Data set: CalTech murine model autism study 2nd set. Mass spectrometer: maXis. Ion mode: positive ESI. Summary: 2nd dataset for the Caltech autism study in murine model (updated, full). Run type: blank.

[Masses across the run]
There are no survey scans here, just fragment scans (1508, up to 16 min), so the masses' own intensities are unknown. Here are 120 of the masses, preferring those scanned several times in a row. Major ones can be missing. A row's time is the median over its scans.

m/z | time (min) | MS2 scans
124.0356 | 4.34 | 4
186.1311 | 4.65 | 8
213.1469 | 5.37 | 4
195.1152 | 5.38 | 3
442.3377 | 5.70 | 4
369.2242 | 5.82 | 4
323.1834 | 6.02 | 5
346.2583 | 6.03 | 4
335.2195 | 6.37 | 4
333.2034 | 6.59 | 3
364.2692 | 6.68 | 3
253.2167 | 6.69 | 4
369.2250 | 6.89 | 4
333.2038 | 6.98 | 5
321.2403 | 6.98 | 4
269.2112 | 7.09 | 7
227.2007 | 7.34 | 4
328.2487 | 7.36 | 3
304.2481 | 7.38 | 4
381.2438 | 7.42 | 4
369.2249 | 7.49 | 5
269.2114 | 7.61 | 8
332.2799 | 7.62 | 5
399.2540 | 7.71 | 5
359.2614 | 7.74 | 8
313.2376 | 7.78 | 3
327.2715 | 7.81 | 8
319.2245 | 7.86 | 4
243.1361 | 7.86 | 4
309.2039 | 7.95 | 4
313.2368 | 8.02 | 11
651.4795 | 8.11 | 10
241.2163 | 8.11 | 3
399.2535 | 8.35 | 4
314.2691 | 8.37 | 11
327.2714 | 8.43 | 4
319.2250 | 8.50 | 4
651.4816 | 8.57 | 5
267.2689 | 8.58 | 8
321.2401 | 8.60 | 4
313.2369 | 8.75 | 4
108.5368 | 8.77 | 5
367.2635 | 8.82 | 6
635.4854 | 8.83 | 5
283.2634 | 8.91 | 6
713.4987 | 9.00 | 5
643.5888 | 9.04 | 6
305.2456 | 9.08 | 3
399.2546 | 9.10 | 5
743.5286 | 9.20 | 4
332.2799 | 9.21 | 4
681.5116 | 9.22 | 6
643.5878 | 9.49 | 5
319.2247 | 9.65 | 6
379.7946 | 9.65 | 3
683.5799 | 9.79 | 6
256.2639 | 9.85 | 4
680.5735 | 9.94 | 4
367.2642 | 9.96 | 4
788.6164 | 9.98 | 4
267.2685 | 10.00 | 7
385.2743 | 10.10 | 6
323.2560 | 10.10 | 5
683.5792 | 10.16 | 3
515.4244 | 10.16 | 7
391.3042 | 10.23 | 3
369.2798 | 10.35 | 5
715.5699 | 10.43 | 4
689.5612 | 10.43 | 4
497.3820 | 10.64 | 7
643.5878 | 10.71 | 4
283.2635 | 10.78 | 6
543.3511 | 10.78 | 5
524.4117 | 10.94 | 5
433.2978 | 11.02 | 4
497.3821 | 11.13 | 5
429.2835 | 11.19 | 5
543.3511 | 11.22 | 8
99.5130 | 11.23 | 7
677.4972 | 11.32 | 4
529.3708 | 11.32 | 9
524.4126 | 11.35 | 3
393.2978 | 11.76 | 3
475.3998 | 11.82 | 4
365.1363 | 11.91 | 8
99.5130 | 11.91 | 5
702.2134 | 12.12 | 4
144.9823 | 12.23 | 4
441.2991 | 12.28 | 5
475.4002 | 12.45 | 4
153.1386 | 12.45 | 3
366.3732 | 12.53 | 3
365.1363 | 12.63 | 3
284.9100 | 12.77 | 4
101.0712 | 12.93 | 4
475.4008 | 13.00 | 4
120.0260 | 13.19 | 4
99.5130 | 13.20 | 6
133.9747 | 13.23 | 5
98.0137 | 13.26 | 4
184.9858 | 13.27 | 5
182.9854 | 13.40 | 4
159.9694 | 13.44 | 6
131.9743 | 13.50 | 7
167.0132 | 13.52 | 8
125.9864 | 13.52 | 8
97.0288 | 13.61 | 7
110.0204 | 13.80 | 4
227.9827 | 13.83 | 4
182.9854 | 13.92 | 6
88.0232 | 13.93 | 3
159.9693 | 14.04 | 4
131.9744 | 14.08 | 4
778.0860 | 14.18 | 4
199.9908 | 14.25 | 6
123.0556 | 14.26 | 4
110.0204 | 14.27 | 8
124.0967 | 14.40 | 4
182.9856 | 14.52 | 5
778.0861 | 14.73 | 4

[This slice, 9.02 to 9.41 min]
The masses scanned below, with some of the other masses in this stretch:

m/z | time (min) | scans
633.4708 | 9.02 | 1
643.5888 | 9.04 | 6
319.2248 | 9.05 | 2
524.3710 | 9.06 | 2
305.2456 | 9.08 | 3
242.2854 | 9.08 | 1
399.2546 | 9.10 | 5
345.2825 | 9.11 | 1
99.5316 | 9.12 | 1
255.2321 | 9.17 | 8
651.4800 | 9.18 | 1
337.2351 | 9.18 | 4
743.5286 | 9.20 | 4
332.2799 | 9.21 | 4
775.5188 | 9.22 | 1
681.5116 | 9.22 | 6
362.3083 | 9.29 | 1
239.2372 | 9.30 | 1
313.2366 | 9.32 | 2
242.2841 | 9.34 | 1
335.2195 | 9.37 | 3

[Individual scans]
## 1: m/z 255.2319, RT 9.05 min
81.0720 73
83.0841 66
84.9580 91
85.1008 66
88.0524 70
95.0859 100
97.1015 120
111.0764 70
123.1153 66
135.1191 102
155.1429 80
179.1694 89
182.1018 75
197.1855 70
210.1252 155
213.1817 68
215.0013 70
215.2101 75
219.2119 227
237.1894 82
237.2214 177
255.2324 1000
Composition C16H31O2+; not identified further.

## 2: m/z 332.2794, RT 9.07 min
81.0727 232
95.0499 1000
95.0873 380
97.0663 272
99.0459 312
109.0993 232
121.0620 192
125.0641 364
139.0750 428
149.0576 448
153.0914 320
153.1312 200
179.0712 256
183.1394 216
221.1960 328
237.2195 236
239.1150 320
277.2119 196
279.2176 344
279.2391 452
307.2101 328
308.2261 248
Best ion formula, uncertain: C18H38NO4+. Another ion of the same compound would help confirm this. Some main peaks are unassigned, so the spectrum may be mixed.

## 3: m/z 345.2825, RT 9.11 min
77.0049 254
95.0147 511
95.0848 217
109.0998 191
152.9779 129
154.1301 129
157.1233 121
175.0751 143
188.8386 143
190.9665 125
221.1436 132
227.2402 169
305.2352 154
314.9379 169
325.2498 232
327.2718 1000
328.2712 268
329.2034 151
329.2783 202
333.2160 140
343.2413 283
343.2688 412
Mass differences fit H2O to 327.2718. Small ions: 157.1233 C9H17O2+.

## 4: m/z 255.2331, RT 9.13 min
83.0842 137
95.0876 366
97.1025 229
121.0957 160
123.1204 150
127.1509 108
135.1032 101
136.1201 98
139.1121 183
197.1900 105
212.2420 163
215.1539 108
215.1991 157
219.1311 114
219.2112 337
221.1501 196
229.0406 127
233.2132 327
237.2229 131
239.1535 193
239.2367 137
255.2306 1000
Best ion formula, uncertain: C16H31O2+.

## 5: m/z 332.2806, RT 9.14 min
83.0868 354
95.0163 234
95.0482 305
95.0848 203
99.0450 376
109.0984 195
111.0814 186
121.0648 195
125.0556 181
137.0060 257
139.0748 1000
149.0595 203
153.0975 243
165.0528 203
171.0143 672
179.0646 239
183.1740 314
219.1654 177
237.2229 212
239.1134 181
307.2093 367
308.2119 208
Best ion formula, uncertain: C18H38NO4+. Another ion of the same compound would help confirm this. Some main peaks are unassigned, so the spectrum may be mixed.

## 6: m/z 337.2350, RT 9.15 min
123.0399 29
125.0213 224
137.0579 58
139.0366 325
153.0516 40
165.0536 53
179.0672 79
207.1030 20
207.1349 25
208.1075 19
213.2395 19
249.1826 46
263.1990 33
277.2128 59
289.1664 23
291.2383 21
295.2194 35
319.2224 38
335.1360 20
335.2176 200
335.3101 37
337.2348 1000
Best ion formula, uncertain: C18H34NaO4+.
Assigned peaks:
- m/z 125.0213 C4H6NaO3+
- m/z 137.0579 C6H10NaO2+
- m/z 139.0366 C5H8NaO3+
- m/z 153.0516 C6H10NaO3+
- m/z 179.0672 C8H12NaO3+
- m/z 207.1349 C11H20NaO2+
- m/z 249.1826 C14H26NaO2+ loss of C4H8O2
- m/z 277.2128 C16H30NaO2+ loss of C2H4O2
- m/z 337.2348 C18H34NaO4+ precursor

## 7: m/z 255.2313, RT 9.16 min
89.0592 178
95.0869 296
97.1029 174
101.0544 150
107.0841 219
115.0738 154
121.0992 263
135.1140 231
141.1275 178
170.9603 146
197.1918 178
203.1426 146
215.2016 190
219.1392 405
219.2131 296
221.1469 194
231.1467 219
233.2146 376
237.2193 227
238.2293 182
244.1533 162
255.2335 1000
Best ion formula, uncertain: C16H31O2+. Some main peaks are unassigned, so the spectrum may be mixed.

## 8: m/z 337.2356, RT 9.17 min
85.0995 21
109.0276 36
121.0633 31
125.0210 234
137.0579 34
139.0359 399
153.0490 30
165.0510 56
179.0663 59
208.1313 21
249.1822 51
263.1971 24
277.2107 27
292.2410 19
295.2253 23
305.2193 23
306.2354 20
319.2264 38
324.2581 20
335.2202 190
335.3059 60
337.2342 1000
Best ion formula, uncertain: C18H34NaO4+.
Assigned peaks:
- m/z 109.0276 C6H5O2+
- m/z 121.0633 C6H10NaO+
- m/z 125.0210 C4H6NaO3+
- m/z 137.0579 C6H10NaO2+
- m/z 139.0359 C5H8NaO3+
- m/z 249.1822 C14H26NaO2+ loss of C4H8O2
- m/z 263.1971 C15H28NaO2+ loss of C3H6O2
- m/z 295.2253 C16H32NaO3+ loss of C2H2O
- m/z 319.2264 C18H32NaO3+ loss of H2O
- m/z 337.2342 C18H34NaO4+ precursor

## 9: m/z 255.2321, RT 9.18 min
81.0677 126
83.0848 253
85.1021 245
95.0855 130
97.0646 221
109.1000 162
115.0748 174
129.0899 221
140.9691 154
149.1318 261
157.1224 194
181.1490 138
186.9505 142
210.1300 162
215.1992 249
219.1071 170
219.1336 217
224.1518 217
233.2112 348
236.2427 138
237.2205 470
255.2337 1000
Composition C16H31O2+; not identified further. Some main peaks are unassigned, so the spectrum may be mixed.

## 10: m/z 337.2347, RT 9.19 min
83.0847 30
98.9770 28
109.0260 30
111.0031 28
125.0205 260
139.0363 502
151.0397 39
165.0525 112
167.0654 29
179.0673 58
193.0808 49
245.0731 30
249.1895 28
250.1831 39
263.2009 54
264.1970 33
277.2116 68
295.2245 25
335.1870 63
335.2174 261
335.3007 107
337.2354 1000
Best ion formula, uncertain: C18H34NaO4+.
Assigned peaks:
- m/z 83.0847 C6H11+
- m/z 109.0260 C4H6NaO2+
- m/z 125.0205 C4H6NaO3+
- m/z 139.0363 C5H8NaO3+
- m/z 165.0525 C7H10NaO3+
- m/z 179.0673 C8H12NaO3+
- m/z 263.2009 C17H27O2+
- m/z 295.2245 C16H32NaO3+ loss of C2H2O
- m/z 337.2354 C18H34NaO4+ precursor

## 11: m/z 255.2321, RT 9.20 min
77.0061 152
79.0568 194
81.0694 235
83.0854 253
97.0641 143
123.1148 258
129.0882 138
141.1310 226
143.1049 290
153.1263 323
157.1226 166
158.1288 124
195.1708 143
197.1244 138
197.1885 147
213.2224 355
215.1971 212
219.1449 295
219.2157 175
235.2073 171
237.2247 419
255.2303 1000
Composition C16H31O2+; not identified further. Some main peaks are unassigned, so the spectrum may be mixed.

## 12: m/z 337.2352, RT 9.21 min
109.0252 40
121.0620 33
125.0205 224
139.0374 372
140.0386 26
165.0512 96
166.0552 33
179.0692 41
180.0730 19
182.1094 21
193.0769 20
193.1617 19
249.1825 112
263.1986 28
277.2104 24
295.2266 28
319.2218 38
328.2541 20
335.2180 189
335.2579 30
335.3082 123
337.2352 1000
Best ion formula, uncertain: C18H34NaO4+.
Assigned peaks:
- m/z 109.0252 C4H6NaO2+
- m/z 121.0620 C6H10NaO+
- m/z 125.0205 C4H6NaO3+
- m/z 139.0374 C5H8NaO3+
- m/z 165.0512 C7H10NaO3+
- m/z 249.1825 C14H26NaO2+ loss of C4H8O2
- m/z 263.1986 C15H28NaO2+ loss of C3H6O2
- m/z 337.2352 C18H34NaO4+ precursor

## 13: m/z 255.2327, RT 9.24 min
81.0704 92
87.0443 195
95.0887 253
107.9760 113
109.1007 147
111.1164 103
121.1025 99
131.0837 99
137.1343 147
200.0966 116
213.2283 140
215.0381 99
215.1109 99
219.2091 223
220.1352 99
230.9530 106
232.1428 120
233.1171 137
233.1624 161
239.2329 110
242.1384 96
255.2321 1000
Best ion formula, uncertain: C16H31O2+.

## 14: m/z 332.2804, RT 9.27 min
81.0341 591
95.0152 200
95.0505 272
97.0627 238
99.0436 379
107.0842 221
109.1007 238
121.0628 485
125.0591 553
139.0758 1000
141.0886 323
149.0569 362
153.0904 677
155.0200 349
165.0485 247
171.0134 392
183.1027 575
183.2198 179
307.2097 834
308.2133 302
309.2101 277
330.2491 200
Small ions: 95.0505 C6H7O+.

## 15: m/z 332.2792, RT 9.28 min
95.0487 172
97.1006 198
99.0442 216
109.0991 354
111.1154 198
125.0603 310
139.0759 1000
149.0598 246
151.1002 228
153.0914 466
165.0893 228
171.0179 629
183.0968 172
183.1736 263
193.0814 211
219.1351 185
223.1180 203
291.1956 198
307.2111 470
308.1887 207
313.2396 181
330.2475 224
Best ion formula, uncertain: C18H38NO4+. The call may need more than this one scan.

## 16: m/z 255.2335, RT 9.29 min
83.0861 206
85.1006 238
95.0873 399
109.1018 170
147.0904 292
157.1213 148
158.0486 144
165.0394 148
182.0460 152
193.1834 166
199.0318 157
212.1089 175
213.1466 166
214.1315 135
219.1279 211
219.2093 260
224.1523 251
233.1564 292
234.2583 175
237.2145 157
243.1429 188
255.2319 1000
Best ion formula, uncertain: C16H31O2+. A better scan would help confirm this. Some main peaks are unassigned, so the spectrum may be mixed.

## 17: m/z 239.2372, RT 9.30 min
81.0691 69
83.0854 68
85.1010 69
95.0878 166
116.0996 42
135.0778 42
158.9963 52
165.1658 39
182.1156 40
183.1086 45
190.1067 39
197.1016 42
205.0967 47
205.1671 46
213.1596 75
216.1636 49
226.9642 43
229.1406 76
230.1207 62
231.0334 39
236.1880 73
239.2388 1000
Best ion formula, uncertain: C16H31O+.

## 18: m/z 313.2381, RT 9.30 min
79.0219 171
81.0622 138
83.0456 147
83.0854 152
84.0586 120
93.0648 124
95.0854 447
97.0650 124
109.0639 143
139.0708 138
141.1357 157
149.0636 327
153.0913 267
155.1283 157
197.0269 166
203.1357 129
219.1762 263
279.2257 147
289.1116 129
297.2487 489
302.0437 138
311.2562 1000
Small ions: 95.0854 C7H11+, 83.0854 C6H11+.

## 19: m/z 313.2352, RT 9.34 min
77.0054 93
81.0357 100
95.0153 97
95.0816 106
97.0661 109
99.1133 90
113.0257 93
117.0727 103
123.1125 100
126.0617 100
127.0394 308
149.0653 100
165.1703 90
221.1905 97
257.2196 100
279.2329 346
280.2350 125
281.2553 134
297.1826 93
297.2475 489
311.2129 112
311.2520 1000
Best ion formula, uncertain: C18H33O4+. The call may need more than this one scan. Some main peaks are unassigned, so the spectrum may be mixed.

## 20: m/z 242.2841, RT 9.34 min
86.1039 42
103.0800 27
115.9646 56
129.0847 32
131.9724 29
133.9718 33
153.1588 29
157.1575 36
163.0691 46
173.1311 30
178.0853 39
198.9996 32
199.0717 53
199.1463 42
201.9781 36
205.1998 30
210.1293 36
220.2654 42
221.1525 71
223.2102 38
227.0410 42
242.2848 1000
Best ion formula, uncertain: C16H36N+.

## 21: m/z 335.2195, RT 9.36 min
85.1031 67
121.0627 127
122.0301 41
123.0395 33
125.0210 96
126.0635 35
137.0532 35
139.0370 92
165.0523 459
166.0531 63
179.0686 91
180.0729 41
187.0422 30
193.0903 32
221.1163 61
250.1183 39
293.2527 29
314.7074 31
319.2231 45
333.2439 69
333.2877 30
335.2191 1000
Best ion formula, uncertain: C18H32NaO4+.
Assigned peaks:
- m/z 121.0627 C6H10NaO+
- m/z 125.0210 C4H6NaO3+
- m/z 139.0370 C5H8NaO3+
- m/z 165.0523 C7H10NaO3+
- m/z 179.0686 C8H12NaO3+
- m/z 221.1163 C11H18NaO3+
- m/z 335.2191 C18H32NaO4+ precursor

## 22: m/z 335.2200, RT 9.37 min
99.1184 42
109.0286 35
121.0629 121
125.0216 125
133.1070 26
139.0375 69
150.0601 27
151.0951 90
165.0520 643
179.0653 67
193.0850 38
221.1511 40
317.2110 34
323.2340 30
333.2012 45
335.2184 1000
Best ion formula, uncertain: C18H32NaO4+.
Assigned peaks:
- m/z 109.0286 C6H5O2+
- m/z 121.0629 C6H10NaO+
- m/z 125.0216 C4H6NaO3+
- m/z 139.0375 C5H8NaO3+
- m/z 165.0520 C7H10NaO3+
- m/z 193.0850 C9H14NaO3+
- m/z 221.1511 C12H22NaO2+
- m/z 317.2110 C18H30NaO3+ loss of H2O
- m/z 335.2184 C18H32NaO4+ precursor

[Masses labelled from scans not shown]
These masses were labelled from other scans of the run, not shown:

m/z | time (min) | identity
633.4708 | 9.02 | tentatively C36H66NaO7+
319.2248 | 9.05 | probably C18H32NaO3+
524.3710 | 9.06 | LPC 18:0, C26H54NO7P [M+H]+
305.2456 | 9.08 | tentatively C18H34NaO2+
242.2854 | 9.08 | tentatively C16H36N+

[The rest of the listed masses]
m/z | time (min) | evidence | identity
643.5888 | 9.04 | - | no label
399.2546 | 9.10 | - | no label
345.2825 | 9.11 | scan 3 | no label
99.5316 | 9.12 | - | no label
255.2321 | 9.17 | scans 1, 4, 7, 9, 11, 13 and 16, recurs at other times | probably C16H31O2+ (perhaps background, or a peak's tail)
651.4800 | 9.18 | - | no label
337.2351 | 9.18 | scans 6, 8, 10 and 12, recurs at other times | tentatively C18H34NaO4+ (perhaps background, or a peak's tail)
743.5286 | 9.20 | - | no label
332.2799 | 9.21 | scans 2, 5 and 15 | tentatively C18H38NO4+ (the spectrum may be mixed)
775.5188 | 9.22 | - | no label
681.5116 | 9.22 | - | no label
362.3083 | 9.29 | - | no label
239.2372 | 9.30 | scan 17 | tentatively C16H31O+
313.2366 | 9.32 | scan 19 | tentatively C18H33O4+ (the spectrum may be mixed)
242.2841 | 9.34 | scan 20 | tentatively C16H36N+
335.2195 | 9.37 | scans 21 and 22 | tentatively C18H32NaO4+